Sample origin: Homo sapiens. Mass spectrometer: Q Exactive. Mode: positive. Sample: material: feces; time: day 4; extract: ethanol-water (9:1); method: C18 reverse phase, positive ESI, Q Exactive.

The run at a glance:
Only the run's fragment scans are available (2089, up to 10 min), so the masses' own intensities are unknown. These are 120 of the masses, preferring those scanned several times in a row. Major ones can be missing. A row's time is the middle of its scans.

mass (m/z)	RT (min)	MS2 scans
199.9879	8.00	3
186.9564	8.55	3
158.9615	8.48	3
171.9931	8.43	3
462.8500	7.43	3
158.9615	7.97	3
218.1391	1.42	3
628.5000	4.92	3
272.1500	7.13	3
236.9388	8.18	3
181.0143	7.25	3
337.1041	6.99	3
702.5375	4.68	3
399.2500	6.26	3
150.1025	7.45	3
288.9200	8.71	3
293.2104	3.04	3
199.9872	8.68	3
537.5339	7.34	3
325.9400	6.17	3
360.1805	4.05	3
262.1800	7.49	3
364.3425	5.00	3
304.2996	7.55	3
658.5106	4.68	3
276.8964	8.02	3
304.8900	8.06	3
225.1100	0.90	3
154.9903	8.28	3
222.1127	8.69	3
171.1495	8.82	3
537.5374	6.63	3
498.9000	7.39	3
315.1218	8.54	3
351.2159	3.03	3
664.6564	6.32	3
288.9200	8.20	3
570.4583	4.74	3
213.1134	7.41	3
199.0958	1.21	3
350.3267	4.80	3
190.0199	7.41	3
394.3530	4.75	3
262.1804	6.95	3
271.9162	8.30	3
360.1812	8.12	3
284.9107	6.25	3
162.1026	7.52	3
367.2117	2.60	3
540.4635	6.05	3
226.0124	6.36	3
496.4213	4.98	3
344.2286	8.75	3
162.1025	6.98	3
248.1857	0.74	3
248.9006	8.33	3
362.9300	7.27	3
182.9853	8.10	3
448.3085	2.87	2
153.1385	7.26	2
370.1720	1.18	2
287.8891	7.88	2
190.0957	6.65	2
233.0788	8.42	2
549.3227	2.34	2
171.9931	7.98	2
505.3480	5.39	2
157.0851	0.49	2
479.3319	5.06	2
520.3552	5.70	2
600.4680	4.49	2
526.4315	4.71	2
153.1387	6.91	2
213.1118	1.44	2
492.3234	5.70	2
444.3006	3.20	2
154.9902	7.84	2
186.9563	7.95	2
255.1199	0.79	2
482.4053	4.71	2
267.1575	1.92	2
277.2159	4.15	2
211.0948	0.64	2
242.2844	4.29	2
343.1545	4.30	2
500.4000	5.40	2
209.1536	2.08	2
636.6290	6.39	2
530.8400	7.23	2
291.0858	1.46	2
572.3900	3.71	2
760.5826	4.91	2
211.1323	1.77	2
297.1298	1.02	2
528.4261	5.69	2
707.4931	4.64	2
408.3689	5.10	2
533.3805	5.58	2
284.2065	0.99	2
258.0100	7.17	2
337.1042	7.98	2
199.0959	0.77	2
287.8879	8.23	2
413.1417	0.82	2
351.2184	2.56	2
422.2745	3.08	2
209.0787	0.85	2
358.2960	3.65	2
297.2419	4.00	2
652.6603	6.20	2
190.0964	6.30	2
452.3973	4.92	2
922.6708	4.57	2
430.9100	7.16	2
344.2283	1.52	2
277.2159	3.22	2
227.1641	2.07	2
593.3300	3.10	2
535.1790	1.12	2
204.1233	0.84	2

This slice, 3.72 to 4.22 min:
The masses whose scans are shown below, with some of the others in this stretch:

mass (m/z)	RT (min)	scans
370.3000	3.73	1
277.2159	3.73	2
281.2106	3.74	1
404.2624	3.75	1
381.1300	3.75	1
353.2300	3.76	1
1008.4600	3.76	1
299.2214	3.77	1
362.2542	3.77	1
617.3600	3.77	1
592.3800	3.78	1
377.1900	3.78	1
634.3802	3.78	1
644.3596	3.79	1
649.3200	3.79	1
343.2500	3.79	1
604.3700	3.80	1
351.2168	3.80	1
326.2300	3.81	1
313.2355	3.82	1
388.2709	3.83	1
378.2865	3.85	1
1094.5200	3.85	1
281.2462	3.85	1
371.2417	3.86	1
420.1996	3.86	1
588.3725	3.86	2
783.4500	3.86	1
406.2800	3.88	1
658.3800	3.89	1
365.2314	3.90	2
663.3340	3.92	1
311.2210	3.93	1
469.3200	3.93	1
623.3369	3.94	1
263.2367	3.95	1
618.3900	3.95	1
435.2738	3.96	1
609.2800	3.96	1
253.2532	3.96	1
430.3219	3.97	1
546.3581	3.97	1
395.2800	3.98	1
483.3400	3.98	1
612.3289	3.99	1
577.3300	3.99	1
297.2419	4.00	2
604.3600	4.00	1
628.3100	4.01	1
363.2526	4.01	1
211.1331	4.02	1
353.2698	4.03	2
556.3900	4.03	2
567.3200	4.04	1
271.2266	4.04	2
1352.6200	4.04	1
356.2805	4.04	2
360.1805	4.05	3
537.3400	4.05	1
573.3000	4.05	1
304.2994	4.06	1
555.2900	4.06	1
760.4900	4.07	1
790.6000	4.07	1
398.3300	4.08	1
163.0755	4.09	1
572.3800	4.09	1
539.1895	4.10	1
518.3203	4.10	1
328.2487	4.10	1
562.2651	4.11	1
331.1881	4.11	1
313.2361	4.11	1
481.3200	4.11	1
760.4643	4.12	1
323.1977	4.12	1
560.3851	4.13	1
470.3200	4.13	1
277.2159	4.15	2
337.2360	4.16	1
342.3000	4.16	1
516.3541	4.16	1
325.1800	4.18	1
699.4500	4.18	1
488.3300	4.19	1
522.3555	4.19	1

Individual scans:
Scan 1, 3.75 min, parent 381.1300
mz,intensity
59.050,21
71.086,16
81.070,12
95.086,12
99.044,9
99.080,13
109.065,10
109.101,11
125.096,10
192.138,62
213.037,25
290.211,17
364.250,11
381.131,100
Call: Ion formula probably C20H22NaO6+. This scan alone may not settle the call.
Assigned peaks: 381.131 C20H22NaO6+ (precursor); 213.037 C7H10NaO6+ loss of C13H12; 125.096 C8H13O+; 109.101 C8H13+; 109.065 C7H9O+; 99.080 C6H11O+; 99.044 C5H7O2+; 95.086 C7H11+; 81.070 C6H9+; 71.086 C5H11+; 59.050 C3H7O+

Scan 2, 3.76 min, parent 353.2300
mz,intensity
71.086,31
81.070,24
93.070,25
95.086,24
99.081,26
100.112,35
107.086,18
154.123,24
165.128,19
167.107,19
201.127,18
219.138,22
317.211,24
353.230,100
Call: C20H33O5+; most likely C20H32O5 as [M+H]+. No structure assigned. This scan alone may not settle the call.
Assigned peaks: 353.230 C20H33O5+ (precursor); 317.211 C20H29O3+ loss of 2 H2O; 219.138 C14H19O2+ loss of C6H14O3; 167.107 C10H15O2+ loss of C10H18O3; 165.128 C11H17O+ loss of C9H16O4; 107.086 C8H11+; 99.081 C6H11O+; 95.086 C7H11+; 93.070 C7H9+; 81.070 C6H9+; 71.086 C5H11+

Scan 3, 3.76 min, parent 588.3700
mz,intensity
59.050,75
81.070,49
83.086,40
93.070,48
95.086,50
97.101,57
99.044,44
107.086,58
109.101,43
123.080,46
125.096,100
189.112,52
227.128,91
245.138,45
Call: C30H54NO10+; most likely C30H50O10 as [M+NH4]+. No structure assigned.
Assigned peaks: 245.138 C12H21O5+; 227.128 C12H19O4+; 189.112 C9H17O4+; 125.096 C8H13O+; 123.080 C8H11O+; 109.101 C8H13+; 107.086 C8H11+; 99.044 C5H7O2+; 97.101 C7H13+; 95.086 C7H11+; 93.070 C7H9+; 83.086 C6H11+; 81.070 C6H9+; 59.050 C3H7O+

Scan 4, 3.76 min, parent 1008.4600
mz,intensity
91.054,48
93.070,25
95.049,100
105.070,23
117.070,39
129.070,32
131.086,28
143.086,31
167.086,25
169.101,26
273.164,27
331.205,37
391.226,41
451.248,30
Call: Fragments with one fitting formula: 169.101 C13H13+, 143.086 C11H11+, 131.086 C10H11+, 129.070 C10H9+, 117.070 C9H9+, 105.070 C8H9+, 93.070 C7H9+, 91.054 C7H7+. No formula scored well. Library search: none.

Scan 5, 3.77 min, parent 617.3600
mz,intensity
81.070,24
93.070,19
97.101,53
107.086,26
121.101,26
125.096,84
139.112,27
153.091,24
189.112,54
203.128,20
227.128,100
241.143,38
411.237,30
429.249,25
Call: Fragments with one fitting formula: 107.086 C8H11+, 97.101 C7H13+, 93.070 C7H9+, 81.070 C6H9+. No formula scored well. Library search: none.

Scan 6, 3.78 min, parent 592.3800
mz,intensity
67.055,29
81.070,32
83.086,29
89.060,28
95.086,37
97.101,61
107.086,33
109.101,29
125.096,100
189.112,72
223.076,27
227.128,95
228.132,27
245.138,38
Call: Fragments with one fitting formula: 109.101 C8H13+, 107.086 C8H11+, 97.101 C7H13+, 95.086 C7H11+, 89.060 C4H9O2+, 83.086 C6H11+, 81.070 C6H9+, 67.055 C5H7+. No formula scored well. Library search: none.

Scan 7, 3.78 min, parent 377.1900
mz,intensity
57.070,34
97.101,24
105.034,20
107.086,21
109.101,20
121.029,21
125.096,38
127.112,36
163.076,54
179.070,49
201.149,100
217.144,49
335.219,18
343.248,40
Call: Fragments with one fitting formula: 109.101 C8H13+, 107.086 C8H11+, 97.101 C7H13+, 57.070 C4H9+. No formula scored well. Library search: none.

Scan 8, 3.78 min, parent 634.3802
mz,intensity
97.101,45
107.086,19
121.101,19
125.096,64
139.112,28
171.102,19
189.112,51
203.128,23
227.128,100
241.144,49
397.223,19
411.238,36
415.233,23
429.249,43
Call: Ion formula probably C31H56NO12+.
Assigned peaks: 429.249 C22H37O8+; 415.233 C21H35O8+; 411.238 C22H35O7+; 397.223 C21H33O7+; 241.144 C13H21O4+; 227.128 C12H19O4+; 203.128 C10H19O4+; 189.112 C9H17O4+; 171.102 C9H15O3+; 139.112 C9H15O+; 125.096 C8H13O+; 107.086 C8H11+; 97.101 C7H13+

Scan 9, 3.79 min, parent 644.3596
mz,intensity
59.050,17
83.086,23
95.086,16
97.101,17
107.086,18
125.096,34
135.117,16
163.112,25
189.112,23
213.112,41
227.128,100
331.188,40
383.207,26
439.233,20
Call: Fragments with one fitting formula: 135.117 C10H15+, 107.086 C8H11+, 97.101 C7H13+, 95.086 C7H11+, 83.086 C6H11+, 59.050 C3H7O+. No formula scored well. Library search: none.

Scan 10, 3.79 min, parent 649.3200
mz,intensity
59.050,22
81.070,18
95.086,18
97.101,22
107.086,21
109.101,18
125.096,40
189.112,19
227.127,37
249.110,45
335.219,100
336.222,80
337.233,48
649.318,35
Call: Fragments with one fitting formula: 109.101 C8H13+, 107.086 C8H11+, 97.101 C7H13+, 95.086 C7H11+, 81.070 C6H9+, 59.050 C3H7O+. No formula scored well. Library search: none.

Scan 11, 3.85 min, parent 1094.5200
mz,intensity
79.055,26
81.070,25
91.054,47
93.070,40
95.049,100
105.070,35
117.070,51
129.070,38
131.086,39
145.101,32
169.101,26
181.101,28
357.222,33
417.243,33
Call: Fragments with one fitting formula: 169.101 C13H13+, 145.101 C11H13+, 131.086 C10H11+, 129.070 C10H9+, 117.070 C9H9+, 105.070 C8H9+, 93.070 C7H9+, 91.054 C7H7+, 81.070 C6H9+, 79.055 C6H7+. No formula scored well. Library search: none.

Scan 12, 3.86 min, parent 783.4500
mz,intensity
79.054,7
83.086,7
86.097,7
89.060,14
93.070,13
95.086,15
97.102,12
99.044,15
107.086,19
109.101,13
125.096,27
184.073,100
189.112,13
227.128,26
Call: Fragments with one fitting formula: 109.101 C8H13+, 107.086 C8H11+, 97.102 C7H13+, 95.086 C7H11+, 93.070 C7H9+, 89.060 C4H9O2+, 86.097 C5H12N+, 83.086 C6H11+, 79.054 C6H7+. No formula scored well. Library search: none.

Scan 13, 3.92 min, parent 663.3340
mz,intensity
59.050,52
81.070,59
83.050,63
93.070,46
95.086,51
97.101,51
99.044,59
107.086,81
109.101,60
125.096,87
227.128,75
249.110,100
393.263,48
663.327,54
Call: Fragments with one fitting formula: 109.101 C8H13+, 107.086 C8H11+, 97.101 C7H13+, 95.086 C7H11+, 93.070 C7H9+, 81.070 C6H9+, 59.050 C3H7O+. Ranked ion formulas (unconfirmed): C30H51N2O14+ 0.08. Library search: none.

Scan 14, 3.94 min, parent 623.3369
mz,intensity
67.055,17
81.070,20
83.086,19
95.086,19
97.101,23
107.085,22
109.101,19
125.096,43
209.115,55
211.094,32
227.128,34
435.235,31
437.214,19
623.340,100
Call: C31H52NaO11+; most likely C31H52O11 as [M+Na]+. No structure assigned. This scan alone may not settle the call.
Assigned peaks: 623.340 C31H52NaO11+ (precursor); 437.214 C21H34NaO8+ loss of C10H18O3; 227.128 C12H19O4+; 211.094 C9H16NaO4+; 209.115 C10H18NaO3+; 125.096 C8H13O+; 109.101 C8H13+; 107.085 C8H11+; 97.101 C7H13+; 95.086 C7H11+; 83.086 C6H11+; 81.070 C6H9+; 67.055 C5H7+

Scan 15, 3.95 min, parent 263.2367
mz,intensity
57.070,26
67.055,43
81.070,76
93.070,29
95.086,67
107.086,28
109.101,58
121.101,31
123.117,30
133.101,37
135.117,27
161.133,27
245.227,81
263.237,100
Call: Composition C18H31O+; not identified further. Likely class: Fatty Acyls.
Assigned peaks: 263.237 C18H31O+ (precursor); 245.227 C18H29+ loss of H2O; 161.133 C12H17+ loss of C6H14O; 135.117 C10H15+ loss of C8H16O; 133.101 C10H13+ loss of C8H18O; 123.117 C9H15+ loss of C9H16O; 109.101 C8H13+ loss of C10H18O; 107.086 C8H11+ loss of C10H20O; 95.086 C7H11+ loss of C11H20O; 93.070 C7H9+ loss of C11H22O; 81.070 C6H9+ loss of C12H22O; 67.055 C5H7+ loss of C13H24O; 57.070 C4H9+

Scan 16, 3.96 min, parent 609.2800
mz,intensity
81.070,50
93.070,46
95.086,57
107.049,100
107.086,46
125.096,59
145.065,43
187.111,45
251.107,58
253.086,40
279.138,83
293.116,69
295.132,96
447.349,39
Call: C38H41O7+; most likely C38H40O7 as [M+H]+. No structure assigned.
Assigned peaks: 295.132 C19H19O3+; 293.116 C19H17O3+; 279.138 C19H19O2+; 253.086 C16H13O3+; 251.107 C17H15O2+; 187.111 C13H15O+; 145.065 C10H9O+; 125.096 C8H13O+; 107.086 C8H11+; 107.049 C7H7O+; 95.086 C7H11+; 93.070 C7H9+; 81.070 C6H9+

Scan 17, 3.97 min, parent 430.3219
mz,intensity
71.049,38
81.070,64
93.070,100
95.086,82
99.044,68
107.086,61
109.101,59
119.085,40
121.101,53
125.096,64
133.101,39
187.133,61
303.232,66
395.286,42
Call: Losses from the precursor: H2O + NH3 to 395.286. Fragments with one fitting formula: 133.101 C10H13+, 119.085 C9H11+, 109.101 C8H13+, 107.086 C8H11+, 95.086 C7H11+, 93.070 C7H9+, 81.070 C6H9+. No formula scored well. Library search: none.

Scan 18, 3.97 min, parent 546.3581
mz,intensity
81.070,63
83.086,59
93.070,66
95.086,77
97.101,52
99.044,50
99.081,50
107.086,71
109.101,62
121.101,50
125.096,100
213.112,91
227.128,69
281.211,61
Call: Ion formula probably C28H53NO7P+. This scan alone may not settle the call.
Assigned peaks: 281.211 C17H29O3+; 227.128 C12H19O4+; 213.112 C11H17O4+; 125.096 C8H13O+; 109.101 C8H13+; 107.086 C8H11+; 99.081 C6H11O+; 99.044 C5H7O2+; 97.101 C7H13+; 95.086 C7H11+; 93.070 C7H9+; 83.086 C6H11+; 81.070 C6H9+

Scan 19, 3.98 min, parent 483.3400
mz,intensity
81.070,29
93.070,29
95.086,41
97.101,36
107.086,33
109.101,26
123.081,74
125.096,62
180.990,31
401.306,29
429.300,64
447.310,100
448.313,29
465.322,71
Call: Fragments with one fitting formula: 109.101 C8H13+, 107.086 C8H11+, 97.101 C7H13+, 95.086 C7H11+, 93.070 C7H9+, 81.070 C6H9+. No formula scored well. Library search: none.

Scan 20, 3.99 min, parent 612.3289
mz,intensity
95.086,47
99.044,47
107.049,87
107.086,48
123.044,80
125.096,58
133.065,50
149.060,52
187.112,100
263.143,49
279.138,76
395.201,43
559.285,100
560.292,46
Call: C38H46NO6+; most likely C38H42O6 as [M+NH4]+. No structure assigned. This scan alone may not settle the call.
Assigned peaks: 560.292 C38H40O4+•; 559.285 C38H39O4+ loss of 2 H2O + NH3; 395.201 C28H27O2+; 279.138 C19H19O2+; 263.143 C19H19O+; 187.112 C13H15O+; 149.060 C9H9O2+; 133.065 C9H9O+; 125.096 C8H13O+; 123.044 C7H7O2+; 107.086 C8H11+; 107.049 C7H7O+; 99.044 C5H7O2+; 95.086 C7H11+

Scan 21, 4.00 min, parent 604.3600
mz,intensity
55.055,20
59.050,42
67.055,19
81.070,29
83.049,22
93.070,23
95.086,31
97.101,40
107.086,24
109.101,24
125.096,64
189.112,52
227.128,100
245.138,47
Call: Fragments with one fitting formula: 109.101 C8H13+, 107.086 C8H11+, 97.101 C7H13+, 95.086 C7H11+, 93.070 C7H9+, 81.070 C6H9+, 67.055 C5H7+, 59.050 C3H7O+, 55.055 C4H7+. Ranked ion formulas (unconfirmed): C30H55NO9P+ 0.24. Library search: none.

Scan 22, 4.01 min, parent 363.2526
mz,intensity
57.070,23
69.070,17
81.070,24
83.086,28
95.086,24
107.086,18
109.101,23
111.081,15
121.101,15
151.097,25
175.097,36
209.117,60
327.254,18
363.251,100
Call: C22H35O4+; most likely C22H34O4 as [M+H]+. No structure assigned.
Assigned peaks: 363.251 C22H35O4+ (precursor); 209.117 C12H17O3+ loss of C10H18O; 175.097 C8H15O4+ loss of C14H20; 151.097 C6H15O4+; 111.081 C7H11O+; 109.101 C8H13+; 107.086 C8H11+; 95.086 C7H11+; 83.086 C6H11+; 81.070 C6H9+; 69.070 C5H9+; 57.070 C4H9+

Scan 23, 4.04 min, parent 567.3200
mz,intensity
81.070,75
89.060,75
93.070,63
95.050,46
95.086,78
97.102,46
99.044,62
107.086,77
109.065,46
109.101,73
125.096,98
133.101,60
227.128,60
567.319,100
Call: Ion formula probably C30H47O10+. This scan alone may not settle the call.
Assigned peaks: 567.319 C30H47O10+ (precursor); 227.128 C12H19O4+; 133.101 C10H13+; 125.096 C8H13O+; 109.101 C8H13+; 109.065 C7H9O+; 107.086 C8H11+; 99.044 C5H7O2+; 97.102 C7H13+; 95.086 C7H11+; 95.050 C6H7O+; 93.070 C7H9+; 89.060 C4H9O2+; 81.070 C6H9+

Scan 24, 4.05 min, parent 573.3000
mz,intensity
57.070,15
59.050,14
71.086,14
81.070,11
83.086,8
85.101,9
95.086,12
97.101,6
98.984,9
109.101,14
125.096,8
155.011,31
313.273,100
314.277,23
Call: Likely the lipid LPI 16:0 (C25H49O12P, [M+H]+).
Assigned peaks: 313.273 C19H37O3+; 155.011 C3H8O5P+; 125.096 C8H13O+; 109.101 C8H13+; 98.984 H4O4P+; 97.101 C7H13+; 95.086 C7H11+; 85.101 C6H13+; 83.086 C6H11+; 81.070 C6H9+; 71.086 C5H11+; 59.050 C3H7O+; 57.070 C4H9+

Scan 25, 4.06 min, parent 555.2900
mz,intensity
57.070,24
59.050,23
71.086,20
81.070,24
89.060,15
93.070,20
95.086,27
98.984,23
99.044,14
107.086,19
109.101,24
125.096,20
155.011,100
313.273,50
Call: Appears at about the same time as scan 24, and the two masses fit one molecule, C25H49O12P, as [M+H]+ there and [M+H-H2O]+ here. From this scan alone: Fragments with one fitting formula: 109.101 C8H13+, 107.086 C8H11+, 95.086 C7H11+, 93.070 C7H9+, 89.060 C4H9O2+, 81.070 C6H9+, 71.086 C5H11+, 59.050 C3H7O+, 57.070 C4H9+. Ranked ion formulas (unconfirmed): C25H48O11P+ 0.10. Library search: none.

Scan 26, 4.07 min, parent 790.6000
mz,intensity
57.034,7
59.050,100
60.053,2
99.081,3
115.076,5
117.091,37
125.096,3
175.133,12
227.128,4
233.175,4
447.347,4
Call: Fragments with one fitting formula: 59.050 C3H7O+, 57.034 C3H5O+. No formula scored well. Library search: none.

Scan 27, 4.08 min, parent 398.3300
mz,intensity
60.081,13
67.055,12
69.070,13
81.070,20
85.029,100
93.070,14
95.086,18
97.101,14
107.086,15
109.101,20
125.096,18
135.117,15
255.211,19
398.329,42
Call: Fragments with one fitting formula: 135.117 C10H15+, 109.101 C8H13+, 107.086 C8H11+, 97.101 C7H13+, 95.086 C7H11+, 93.070 C7H9+, 85.029 C4H5O2+, 81.070 C6H9+, 69.070 C5H9+, 67.055 C5H7+, 60.081 C3H10N+. No formula scored well. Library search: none.

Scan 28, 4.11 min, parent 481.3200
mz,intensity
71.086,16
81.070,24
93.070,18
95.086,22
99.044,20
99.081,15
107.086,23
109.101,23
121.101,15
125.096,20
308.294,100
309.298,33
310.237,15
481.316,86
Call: Fragments with one fitting formula: 109.101 C8H13+, 107.086 C8H11+, 95.086 C7H11+, 93.070 C7H9+, 81.070 C6H9+, 71.086 C5H11+. No formula scored well. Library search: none.

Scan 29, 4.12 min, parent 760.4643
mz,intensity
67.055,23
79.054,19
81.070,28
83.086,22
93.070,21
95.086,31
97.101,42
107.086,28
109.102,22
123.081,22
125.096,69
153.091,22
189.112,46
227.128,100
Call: Fragments with one fitting formula: 109.102 C8H13+, 107.086 C8H11+, 97.101 C7H13+, 95.086 C7H11+, 93.070 C7H9+, 83.086 C6H11+, 81.070 C6H9+, 79.054 C6H7+, 67.055 C5H7+. No formula scored well. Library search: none.

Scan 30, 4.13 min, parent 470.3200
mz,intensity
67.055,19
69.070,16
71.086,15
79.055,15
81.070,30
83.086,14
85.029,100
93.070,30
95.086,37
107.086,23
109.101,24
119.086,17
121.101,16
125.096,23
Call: Fragments with one fitting formula: 119.086 C9H11+, 109.101 C8H13+, 107.086 C8H11+, 95.086 C7H11+, 93.070 C7H9+, 85.029 C4H5O2+, 83.086 C6H11+, 81.070 C6H9+, 79.055 C6H7+, 71.086 C5H11+, 69.070 C5H9+, 67.055 C5H7+. No formula scored well. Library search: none.

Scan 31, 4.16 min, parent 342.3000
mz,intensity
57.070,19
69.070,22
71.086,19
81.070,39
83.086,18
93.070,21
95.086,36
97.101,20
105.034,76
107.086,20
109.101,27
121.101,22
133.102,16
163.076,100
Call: Composition C20H40NO3+; not identified further.
Assigned peaks: 133.102 C10H13+; 109.101 C8H13+; 107.086 C8H11+; 105.034 C7H5O+; 97.101 C7H13+; 95.086 C7H11+; 93.070 C7H9+; 83.086 C6H11+; 81.070 C6H9+; 71.086 C5H11+; 69.070 C5H9+; 57.070 C4H9+

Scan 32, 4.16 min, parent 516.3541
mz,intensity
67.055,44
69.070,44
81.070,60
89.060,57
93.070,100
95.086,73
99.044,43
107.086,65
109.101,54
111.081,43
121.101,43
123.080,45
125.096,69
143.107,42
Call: Ion formula probably C27H50NO8+. Another ion of the same compound would help confirm this.
Assigned peaks: 143.107 C8H15O2+; 125.096 C8H13O+; 123.080 C8H11O+; 111.081 C7H11O+; 109.101 C8H13+; 107.086 C8H11+; 99.044 C5H7O2+; 95.086 C7H11+; 93.070 C7H9+; 81.070 C6H9+; 69.070 C5H9+; 67.055 C5H7+

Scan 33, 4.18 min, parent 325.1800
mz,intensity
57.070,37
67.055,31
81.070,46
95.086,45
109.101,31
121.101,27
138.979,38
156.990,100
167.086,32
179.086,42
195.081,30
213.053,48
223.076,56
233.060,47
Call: C14H30O6P+; most likely C14H29O6P as [M+H]+. No structure assigned. This scan alone may not settle the call.
Assigned peaks: 213.053 C6H14O6P+ loss of C8H16; 167.086 C13H11+; 156.990 C2H6O6P+ loss of C12H24; 138.979 C2H4O5P+ loss of C12H26O; 109.101 C8H13+; 95.086 C7H11+; 81.070 C6H9+; 67.055 C5H7+; 57.070 C4H9+

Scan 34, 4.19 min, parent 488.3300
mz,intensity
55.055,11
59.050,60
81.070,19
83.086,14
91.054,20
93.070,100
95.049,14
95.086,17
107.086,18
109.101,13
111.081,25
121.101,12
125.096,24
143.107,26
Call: Fragments with one fitting formula: 109.101 C8H13+, 107.086 C8H11+, 95.086 C7H11+, 93.070 C7H9+, 91.054 C7H7+, 83.086 C6H11+, 81.070 C6H9+, 59.050 C3H7O+, 55.055 C4H7+. No formula scored well. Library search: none.

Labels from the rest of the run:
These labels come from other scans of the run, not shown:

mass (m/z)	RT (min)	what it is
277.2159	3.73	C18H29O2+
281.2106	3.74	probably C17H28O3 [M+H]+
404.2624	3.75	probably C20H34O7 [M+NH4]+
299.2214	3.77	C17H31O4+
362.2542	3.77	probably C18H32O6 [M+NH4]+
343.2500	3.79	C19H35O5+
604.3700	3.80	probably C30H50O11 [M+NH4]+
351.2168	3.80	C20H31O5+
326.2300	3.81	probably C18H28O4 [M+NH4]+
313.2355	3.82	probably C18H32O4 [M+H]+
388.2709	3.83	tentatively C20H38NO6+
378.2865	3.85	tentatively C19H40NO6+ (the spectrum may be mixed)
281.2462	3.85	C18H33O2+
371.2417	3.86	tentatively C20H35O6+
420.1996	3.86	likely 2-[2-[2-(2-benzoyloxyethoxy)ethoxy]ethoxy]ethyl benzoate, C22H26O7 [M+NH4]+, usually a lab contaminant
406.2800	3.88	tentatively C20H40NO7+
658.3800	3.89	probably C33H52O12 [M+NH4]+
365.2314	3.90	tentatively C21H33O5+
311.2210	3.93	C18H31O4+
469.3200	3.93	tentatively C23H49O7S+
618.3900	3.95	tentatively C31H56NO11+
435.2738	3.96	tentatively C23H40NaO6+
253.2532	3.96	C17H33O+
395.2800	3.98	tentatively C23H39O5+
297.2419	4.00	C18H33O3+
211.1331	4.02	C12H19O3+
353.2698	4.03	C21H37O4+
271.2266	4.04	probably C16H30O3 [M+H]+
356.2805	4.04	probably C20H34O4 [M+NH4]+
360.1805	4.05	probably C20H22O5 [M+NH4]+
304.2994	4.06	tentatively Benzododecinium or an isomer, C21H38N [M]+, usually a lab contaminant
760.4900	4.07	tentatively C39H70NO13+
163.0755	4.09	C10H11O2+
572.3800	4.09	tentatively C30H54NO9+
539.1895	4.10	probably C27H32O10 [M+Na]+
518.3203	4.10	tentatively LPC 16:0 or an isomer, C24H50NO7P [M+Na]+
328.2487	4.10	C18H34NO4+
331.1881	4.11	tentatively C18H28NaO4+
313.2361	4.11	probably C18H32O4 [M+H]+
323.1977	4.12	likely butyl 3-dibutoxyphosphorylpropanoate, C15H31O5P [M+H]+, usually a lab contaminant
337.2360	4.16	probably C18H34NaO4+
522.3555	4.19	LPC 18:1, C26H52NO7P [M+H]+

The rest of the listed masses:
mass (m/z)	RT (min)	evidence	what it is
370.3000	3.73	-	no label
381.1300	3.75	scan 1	tentatively C20H22NaO6+
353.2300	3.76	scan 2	probably C20H32O5 [M+H]+
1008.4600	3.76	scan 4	no label
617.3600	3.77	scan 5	no label
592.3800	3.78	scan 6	no label
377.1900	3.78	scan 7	no label
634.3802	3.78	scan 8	tentatively C31H56NO12+
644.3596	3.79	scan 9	no label
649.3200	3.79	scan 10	no label
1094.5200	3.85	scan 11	no label
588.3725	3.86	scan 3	probably C30H50O10 [M+NH4]+
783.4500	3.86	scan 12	no label
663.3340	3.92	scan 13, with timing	probably [M+Na]+ of the molecule that gives 658.3800 (C33H52O12)
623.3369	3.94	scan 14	probably C31H52O11 [M+Na]+
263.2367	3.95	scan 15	C18H31O+
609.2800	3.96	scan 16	probably C38H40O7 [M+H]+
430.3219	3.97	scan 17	no label
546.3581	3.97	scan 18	tentatively C28H53NO7P+
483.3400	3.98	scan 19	no label
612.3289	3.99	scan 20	probably C38H42O6 [M+NH4]+
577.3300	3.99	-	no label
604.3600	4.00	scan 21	no label
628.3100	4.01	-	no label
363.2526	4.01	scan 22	probably C22H34O4 [M+H]+
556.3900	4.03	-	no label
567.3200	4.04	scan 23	tentatively C30H47O10+
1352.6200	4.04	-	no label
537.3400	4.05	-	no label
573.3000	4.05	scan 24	likely LPI 16:0, C25H49O12P [M+H]+
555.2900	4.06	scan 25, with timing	probably [M+H-H2O]+ of the molecule that gives 573.3000 (likely LPI 16:0)
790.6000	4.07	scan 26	no label
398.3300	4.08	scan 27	no label
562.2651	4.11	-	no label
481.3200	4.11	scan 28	no label
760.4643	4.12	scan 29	no label
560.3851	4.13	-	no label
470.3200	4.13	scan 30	no label
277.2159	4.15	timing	probably [M+H-2H2O]+ of the molecule that gives 313.2361 (C18H32O4)
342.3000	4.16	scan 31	C20H40NO3+
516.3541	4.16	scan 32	tentatively C27H50NO8+
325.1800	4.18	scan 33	probably C14H29O6P [M+H]+
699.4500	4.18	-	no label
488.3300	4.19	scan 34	no label

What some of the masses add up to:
- At 3.89 min, 2 masses probably come from one molecule, C33H52O12: 658.3800 [M+NH4]+ and 663.3340 [M+Na]+.
- At 4.05 min, 2 masses probably come from one molecule, likely LPI 16:0 (C25H49O12P): 573.3000 [M+H]+ and 555.2900 [M+H-H2O]+.
- At 4.11 min, 2 masses probably come from one molecule, C18H32O4: 313.2361 [M+H]+ and 277.2159 [M+H-2H2O]+.